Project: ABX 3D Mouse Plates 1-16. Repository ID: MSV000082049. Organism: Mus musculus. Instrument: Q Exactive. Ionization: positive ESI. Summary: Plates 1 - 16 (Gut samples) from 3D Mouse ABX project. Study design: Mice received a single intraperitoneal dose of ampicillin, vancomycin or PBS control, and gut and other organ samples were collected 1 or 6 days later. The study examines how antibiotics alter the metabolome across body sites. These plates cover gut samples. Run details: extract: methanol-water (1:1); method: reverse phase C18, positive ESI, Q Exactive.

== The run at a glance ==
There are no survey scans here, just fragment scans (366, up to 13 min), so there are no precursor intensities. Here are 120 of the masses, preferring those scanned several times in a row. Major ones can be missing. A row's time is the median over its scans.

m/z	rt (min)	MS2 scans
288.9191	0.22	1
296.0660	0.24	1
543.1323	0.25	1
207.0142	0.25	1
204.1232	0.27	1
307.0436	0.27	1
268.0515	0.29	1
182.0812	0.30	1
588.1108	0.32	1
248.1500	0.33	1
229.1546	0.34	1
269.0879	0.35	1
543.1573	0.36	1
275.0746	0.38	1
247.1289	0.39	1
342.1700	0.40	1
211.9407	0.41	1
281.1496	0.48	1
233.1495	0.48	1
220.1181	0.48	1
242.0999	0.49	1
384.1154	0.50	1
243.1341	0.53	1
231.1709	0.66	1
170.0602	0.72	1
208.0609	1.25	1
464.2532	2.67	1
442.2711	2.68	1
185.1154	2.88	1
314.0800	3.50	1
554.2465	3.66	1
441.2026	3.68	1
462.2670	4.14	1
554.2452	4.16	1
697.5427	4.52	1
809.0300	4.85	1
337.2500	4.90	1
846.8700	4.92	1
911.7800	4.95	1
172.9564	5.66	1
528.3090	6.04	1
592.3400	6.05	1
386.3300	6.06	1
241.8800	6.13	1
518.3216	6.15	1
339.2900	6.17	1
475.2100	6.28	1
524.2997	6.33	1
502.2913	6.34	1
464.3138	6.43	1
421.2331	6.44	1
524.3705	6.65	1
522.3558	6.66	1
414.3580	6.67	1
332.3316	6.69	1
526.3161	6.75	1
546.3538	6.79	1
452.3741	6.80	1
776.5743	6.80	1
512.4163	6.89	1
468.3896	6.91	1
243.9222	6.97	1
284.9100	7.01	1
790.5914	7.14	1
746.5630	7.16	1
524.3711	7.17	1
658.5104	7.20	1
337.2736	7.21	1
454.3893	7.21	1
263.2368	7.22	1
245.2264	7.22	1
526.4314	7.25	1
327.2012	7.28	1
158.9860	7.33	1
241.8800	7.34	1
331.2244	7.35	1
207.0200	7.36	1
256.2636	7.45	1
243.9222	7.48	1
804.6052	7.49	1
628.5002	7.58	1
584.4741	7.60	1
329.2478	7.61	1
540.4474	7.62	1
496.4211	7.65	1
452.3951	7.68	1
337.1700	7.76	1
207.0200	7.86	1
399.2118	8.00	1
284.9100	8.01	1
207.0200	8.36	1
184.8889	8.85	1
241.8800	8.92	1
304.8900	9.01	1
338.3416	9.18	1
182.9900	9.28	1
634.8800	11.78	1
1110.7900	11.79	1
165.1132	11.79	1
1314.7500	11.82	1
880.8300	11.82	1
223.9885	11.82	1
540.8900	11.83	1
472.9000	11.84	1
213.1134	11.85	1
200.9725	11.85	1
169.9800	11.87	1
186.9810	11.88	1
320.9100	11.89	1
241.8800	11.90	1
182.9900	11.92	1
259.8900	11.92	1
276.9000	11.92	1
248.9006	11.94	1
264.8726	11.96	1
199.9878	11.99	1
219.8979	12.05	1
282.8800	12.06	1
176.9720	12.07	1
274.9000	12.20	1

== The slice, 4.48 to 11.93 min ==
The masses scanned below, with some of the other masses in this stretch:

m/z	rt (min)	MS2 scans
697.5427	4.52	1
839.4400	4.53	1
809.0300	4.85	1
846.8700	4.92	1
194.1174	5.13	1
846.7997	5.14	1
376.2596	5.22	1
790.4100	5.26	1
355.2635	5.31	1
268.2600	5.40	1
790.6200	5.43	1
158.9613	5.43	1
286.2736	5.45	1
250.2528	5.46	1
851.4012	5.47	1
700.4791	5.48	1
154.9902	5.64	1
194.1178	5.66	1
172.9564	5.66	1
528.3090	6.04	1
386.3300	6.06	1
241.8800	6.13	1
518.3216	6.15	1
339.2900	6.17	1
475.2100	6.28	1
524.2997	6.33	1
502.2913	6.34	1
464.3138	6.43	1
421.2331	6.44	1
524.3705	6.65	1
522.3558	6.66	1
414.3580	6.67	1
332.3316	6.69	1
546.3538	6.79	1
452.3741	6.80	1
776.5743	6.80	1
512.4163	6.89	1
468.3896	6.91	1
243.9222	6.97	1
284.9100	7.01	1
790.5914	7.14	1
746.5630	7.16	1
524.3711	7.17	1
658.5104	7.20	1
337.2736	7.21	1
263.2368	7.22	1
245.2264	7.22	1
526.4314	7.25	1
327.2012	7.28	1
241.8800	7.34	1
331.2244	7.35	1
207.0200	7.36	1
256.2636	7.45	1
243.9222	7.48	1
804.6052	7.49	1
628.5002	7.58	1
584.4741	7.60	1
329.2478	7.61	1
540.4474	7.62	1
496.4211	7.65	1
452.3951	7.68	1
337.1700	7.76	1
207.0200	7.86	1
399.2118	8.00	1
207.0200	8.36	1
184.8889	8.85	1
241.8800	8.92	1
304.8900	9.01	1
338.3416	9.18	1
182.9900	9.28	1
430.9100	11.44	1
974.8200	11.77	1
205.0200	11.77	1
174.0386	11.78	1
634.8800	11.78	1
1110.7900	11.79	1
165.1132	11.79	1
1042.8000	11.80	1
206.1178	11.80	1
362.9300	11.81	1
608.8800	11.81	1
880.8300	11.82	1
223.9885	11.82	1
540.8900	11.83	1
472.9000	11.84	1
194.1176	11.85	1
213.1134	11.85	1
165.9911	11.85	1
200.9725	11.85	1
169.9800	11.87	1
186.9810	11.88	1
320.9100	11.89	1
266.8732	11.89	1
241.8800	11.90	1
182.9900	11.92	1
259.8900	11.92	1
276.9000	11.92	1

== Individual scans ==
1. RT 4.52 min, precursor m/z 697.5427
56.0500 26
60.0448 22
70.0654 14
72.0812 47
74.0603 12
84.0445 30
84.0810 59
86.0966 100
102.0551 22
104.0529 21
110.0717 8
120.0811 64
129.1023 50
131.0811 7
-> By mass alone: 129.1023 C6H13N2O+, 120.0811 C8H10N+, 86.0966 C5H12N+, 84.0810 C5H10N+, 72.0812 C4H10N+.

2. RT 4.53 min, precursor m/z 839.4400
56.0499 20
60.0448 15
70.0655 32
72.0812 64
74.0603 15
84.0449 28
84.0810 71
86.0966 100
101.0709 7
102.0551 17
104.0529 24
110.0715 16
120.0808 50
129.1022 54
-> By mass alone: 129.1022 C6H13N2O+, 120.0808 C8H10N+, 86.0966 C5H12N+, 84.0810 C5H10N+, 72.0812 C4H10N+.

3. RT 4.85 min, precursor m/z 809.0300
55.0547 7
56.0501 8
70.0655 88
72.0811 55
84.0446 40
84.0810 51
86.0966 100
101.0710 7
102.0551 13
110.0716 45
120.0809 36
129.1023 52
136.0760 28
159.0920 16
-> By mass alone: 129.1023 C6H13N2O+, 86.0966 C5H12N+, 84.0810 C5H10N+, 72.0811 C4H10N+, 70.0655 C4H8N+.

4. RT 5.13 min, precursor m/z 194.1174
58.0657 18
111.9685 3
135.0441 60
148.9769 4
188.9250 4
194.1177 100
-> Assigned ions: 135.0441 C8H7O2+, 58.0657 C3H8N+. Tentatively (4-carboxyphenyl)methyl-trimethylazanium, C[N+](C)(C)Cc1ccc(C(=O)O)cc1 (C11H16NO2, [M]+).
Candidates for C11H16NO2 [M]+, with the chance of each: 57% (4-carboxyphenyl)methyl-trimethylazanium, C[N+](C)(C)Cc1ccc(C(=O)O)cc1 | 6% (3-carboxyphenyl)methyl-trimethylazanium, C[N+](C)(C)Cc1cccc(C(=O)O)c1 | 37% none of these

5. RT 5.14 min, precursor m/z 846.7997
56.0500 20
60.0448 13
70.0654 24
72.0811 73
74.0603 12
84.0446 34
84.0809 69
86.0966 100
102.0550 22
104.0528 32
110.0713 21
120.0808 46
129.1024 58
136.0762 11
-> By mass alone: 129.1024 C6H13N2O+, 120.0808 C8H10N+, 86.0966 C5H12N+, 84.0809 C5H10N+, 72.0811 C4H10N+.

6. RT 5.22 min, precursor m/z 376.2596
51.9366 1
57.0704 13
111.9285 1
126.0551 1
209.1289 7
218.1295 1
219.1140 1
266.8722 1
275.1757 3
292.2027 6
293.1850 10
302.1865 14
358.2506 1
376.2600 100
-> Fragment formulas: 302.1865 C17H24N3O2+, 209.1289 C11H17N2O2+, 57.0704 C4H9+. Likely CC(C)(C)C(=O)Nc1cc(NC(=O)C(C)(C)C)cc(NC(=O)C(C)(C)C)c1 (C21H33N3O3, [M+H]+). Class: Benzene and substituted derivatives.
Candidates for C21H33N3O3 [M+H]+, with the chance of each: 74% CC(C)(C)C(=O)Nc1cc(NC(=O)C(C)(C)C)cc(NC(=O)C(C)(C)C)c1 | 26% none of these

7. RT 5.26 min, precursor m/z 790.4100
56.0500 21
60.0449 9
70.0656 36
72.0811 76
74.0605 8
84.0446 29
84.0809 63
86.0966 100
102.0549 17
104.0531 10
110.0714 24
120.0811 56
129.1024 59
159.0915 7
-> By mass alone: 129.1024 C6H13N2O+, 120.0811 C8H10N+, 86.0966 C5H12N+, 84.0809 C5H10N+, 72.0811 C4H10N+.

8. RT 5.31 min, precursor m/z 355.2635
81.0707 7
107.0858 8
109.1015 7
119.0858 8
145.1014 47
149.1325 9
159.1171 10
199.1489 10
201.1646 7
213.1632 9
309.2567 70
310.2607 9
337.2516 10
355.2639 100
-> Peaks explained: 337.2516 C24H33O+, 213.1632 C16H21+, 199.1489 C15H19+, 159.1171 C12H15+, 149.1325 C11H17+, 145.1014 C11H13+. Tentatively 12-Ketolithocholic acid, CC(CCC(=O)O)C1CCC2C3CCC4CC(O)CCC4(C)C3CC(=O)C12C (C24H38O4, [M+H-2H2O]+). Class: Steroids and steroid derivatives.
Candidates for C24H38O4 [M+H-2H2O]+, with the chance of each: 68% 12-Ketolithocholic acid, CC(CCC(=O)O)C1CCC2C3CCC4CC(O)CCC4(C)C3CC(=O)C12C | 32% none of these

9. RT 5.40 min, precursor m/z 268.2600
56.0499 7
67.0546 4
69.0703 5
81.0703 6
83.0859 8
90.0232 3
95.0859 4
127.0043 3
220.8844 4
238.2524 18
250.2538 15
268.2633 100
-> By mass alone: 67.0546 C5H7+, 56.0499 C3H6N+.

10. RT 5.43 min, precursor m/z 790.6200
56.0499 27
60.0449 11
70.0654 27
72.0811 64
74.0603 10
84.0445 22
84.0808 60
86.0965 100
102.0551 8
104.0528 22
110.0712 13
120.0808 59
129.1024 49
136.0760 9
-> By mass alone: 129.1024 C6H13N2O+, 120.0808 C8H10N+, 86.0965 C5H12N+, 84.0808 C5H10N+, 72.0811 C4H10N+.

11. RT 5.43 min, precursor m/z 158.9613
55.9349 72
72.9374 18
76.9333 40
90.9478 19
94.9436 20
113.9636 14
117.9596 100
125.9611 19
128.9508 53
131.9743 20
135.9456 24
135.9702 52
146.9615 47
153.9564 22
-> Likely inorganic or metal-containing ion.

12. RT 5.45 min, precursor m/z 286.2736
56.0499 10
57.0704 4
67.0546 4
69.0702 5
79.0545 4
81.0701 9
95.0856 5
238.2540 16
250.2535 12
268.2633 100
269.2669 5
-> Assigned product ions: 268.2633 C17H34NO+, 238.2540 C16H32N+. Ion C17H36NO2+, likely [M+H]+ of C17H35NO2; structure open. Class: Organooxygen compounds.

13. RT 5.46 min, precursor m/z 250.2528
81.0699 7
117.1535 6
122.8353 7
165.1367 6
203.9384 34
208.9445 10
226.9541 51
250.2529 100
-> Best ion formula, uncertain: C17H32N+. This ion alone may not settle the call.

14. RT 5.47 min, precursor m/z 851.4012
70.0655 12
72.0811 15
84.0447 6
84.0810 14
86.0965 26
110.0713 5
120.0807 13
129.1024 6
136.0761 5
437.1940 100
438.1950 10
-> By mass alone: 120.0807 C8H10N+, 86.0965 C5H12N+, 84.0810 C5H10N+, 72.0811 C4H10N+, 70.0655 C4H8N+.

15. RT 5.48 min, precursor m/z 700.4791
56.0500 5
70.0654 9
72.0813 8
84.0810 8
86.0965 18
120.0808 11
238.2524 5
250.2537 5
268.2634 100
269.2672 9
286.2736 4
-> Tentative formulas, best first: C41H66NO8+, score 0.68. If right, neutral C41H65NO8, [M+H]+. Assuming C41H66NO8+: assigned ions: 268.2634 C17H34NO+, 120.0808 C8H10N+, 86.0965 C5H12N+, 70.0654 C4H8N+.

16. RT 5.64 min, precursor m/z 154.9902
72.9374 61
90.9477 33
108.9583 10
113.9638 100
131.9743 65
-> Likely inorganic or metal-containing ion.

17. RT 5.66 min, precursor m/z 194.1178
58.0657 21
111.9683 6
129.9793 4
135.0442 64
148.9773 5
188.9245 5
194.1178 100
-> Ion formula C11H16NO2+; adduct and structure open. A better scan would help confirm this.
Candidates for C11H16NO2 [M]+, with the chance of each: 47% (4-carboxyphenyl)methyl-trimethylazanium, C[N+](C)(C)Cc1ccc(C(=O)O)cc1 | 53% none of these

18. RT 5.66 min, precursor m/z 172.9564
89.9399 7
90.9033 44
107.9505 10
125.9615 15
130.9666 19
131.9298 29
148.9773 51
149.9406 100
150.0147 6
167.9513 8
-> Likely inorganic or metal-containing ion.

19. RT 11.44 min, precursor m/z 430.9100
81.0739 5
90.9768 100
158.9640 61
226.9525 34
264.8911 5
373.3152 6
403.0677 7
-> Likely salt cluster ion.

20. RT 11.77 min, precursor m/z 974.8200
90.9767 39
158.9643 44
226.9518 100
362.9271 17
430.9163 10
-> Likely salt cluster ion.

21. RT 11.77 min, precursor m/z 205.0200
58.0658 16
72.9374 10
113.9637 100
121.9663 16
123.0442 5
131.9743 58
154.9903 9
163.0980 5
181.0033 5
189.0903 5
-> Probably not a sample metabolite as such: iron adduct ion, FeC4H13N4S+.

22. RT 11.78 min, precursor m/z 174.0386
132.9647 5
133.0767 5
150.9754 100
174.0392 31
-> Ion formula C5H5N5NaO+; adduct and structure open. This ion alone may not settle the call.

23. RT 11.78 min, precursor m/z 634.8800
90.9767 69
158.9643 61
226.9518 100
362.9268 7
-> Likely salt cluster ion.

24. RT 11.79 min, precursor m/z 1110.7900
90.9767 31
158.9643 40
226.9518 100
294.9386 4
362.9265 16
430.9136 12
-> Likely salt cluster ion.

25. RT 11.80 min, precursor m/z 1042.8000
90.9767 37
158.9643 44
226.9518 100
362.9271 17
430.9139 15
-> Likely salt cluster ion.

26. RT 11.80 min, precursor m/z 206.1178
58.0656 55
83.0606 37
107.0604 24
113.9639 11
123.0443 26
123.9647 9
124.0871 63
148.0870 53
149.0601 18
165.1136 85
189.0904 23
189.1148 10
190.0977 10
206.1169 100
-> Ion formula C12H16NO2+; adduct and structure open. A better scan would help confirm this.

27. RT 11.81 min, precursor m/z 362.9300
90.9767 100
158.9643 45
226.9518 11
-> Likely salt cluster ion.

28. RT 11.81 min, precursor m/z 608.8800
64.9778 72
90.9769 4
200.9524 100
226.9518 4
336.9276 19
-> Likely inorganic or metal-containing ion.

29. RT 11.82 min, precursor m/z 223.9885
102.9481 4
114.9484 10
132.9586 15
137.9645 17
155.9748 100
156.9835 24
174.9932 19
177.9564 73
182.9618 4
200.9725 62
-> Likely inorganic or metal-containing ion.

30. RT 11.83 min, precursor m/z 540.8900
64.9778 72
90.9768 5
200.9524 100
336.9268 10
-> Likely inorganic or metal-containing ion.

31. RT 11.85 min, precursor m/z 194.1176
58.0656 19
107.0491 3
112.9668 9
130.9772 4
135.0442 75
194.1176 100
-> Fragments: 135.0442 C8H7O2+, 107.0491 C7H7O+, 58.0656 C3H8N+. Tentatively (4-carboxyphenyl)methyl-trimethylazanium, C[N+](C)(C)Cc1ccc(C(=O)O)cc1 (C11H16NO2, [M]+).
Candidates for C11H16NO2 [M]+, with the chance of each: 57% (4-carboxyphenyl)methyl-trimethylazanium, C[N+](C)(C)Cc1ccc(C(=O)O)cc1 | 6% (3-carboxyphenyl)methyl-trimethylazanium, C[N+](C)(C)Cc1cccc(C(=O)O)c1 | 37% none of these

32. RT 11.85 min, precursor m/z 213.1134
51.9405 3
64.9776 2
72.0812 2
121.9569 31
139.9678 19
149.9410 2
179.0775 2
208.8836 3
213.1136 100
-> Likely inorganic or metal-containing ion.

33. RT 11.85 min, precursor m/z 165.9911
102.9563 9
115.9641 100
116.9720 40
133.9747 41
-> Likely inorganic or metal-containing ion.

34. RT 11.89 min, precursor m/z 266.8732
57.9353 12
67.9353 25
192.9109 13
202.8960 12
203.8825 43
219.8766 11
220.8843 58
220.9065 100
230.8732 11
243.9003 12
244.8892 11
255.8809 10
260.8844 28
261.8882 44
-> Likely inorganic or metal-containing ion.

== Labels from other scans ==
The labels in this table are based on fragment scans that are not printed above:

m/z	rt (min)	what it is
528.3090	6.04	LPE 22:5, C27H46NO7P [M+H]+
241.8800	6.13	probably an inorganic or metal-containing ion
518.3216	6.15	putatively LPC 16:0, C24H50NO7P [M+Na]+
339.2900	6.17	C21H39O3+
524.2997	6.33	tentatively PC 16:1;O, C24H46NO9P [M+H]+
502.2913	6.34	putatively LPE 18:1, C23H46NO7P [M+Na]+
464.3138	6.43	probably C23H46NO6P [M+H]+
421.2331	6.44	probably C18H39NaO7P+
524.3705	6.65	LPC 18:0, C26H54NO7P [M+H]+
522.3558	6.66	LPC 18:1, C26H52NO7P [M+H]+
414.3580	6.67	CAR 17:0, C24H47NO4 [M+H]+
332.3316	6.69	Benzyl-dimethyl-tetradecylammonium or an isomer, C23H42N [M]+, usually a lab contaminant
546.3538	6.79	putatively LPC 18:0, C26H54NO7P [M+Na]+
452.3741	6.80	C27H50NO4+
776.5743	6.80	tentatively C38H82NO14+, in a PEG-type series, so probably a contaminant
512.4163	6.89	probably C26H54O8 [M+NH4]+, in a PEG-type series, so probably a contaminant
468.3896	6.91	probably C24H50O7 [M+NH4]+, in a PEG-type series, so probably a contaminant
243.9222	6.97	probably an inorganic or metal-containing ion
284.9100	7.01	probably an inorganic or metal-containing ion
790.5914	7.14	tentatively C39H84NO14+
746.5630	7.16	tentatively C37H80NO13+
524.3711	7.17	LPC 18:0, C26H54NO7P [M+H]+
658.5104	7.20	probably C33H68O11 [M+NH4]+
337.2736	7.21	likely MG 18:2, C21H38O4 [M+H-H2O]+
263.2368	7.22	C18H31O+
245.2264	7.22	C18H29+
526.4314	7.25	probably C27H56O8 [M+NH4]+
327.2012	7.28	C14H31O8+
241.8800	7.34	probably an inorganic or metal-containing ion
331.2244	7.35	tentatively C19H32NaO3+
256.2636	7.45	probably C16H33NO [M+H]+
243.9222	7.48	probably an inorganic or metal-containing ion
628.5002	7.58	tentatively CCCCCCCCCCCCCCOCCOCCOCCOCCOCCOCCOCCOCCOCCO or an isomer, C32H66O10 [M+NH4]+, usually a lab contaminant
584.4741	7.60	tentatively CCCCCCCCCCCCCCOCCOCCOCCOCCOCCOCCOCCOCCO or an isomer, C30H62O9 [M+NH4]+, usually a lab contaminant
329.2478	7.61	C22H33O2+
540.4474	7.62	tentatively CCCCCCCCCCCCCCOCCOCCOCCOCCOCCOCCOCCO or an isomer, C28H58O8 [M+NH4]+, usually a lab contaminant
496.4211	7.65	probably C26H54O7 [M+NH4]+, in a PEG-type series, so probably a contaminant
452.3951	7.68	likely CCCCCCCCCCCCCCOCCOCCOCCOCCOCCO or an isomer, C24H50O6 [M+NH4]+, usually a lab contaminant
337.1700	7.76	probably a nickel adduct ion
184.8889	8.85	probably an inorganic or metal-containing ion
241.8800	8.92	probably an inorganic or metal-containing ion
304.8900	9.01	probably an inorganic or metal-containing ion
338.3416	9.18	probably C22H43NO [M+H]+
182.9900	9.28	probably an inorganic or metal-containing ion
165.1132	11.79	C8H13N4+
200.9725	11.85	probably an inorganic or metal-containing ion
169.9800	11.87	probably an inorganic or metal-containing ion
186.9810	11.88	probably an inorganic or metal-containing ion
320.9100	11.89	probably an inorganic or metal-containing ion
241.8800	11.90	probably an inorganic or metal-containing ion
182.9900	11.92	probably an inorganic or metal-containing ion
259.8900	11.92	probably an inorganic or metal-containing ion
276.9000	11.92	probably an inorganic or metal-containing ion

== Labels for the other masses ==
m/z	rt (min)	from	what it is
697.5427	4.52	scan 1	unlabelled
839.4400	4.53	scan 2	unlabelled
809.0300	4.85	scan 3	unlabelled
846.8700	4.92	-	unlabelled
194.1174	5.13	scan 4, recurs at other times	tentatively (4-carboxyphenyl)methyl-trimethylazanium, C11H16NO2 [M]+, usually a lab contaminant (perhaps background, or a peak's tail)
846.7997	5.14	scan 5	unlabelled
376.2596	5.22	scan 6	likely CC(C)(C)C(=O)Nc1cc(NC(=O)C(C)(C)C)cc(NC(=O)C(C)(C)C)c1, C21H33N3O3 [M+H]+, usually a lab contaminant
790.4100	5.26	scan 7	unlabelled
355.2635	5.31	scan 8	tentatively 12-Ketolithocholic acid, C24H38O4 [M+H-2H2O]+
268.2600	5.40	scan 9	unlabelled
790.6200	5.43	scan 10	unlabelled
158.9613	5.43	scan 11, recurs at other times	probably an inorganic or metal-containing ion (perhaps background, or a peak's tail)
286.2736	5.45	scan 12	probably C17H35NO2 [M+H]+
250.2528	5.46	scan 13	tentatively C17H32N+
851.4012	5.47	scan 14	unlabelled
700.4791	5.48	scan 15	unlabelled
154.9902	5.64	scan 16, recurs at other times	probably an inorganic or metal-containing ion (perhaps background, or a peak's tail)
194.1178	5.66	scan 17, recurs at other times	probably C11H16NO2+ (perhaps background, or a peak's tail)
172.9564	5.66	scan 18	probably an inorganic or metal-containing ion
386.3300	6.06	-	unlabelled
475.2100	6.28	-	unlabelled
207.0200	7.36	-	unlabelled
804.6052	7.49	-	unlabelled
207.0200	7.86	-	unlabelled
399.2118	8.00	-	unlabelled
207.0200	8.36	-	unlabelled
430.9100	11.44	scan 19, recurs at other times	probably a salt cluster ion (perhaps background, or a peak's tail)
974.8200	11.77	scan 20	probably a salt cluster ion
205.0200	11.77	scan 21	probably an iron adduct ion
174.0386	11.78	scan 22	probably C5H5N5NaO+
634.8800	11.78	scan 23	probably a salt cluster ion
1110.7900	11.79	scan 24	probably a salt cluster ion
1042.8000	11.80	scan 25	probably a salt cluster ion
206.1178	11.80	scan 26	probably C12H16NO2+
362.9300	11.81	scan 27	probably a salt cluster ion
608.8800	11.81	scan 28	probably an inorganic or metal-containing ion
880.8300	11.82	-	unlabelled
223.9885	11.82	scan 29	probably an inorganic or metal-containing ion
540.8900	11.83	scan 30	probably an inorganic or metal-containing ion
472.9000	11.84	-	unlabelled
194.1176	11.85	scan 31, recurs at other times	tentatively (4-carboxyphenyl)methyl-trimethylazanium, C11H16NO2 [M]+, usually a lab contaminant (perhaps background, or a peak's tail)
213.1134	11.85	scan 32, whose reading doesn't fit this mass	unlabelled
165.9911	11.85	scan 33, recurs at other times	probably an inorganic or metal-containing ion (perhaps background, or a peak's tail)
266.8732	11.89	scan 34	probably an inorganic or metal-containing ion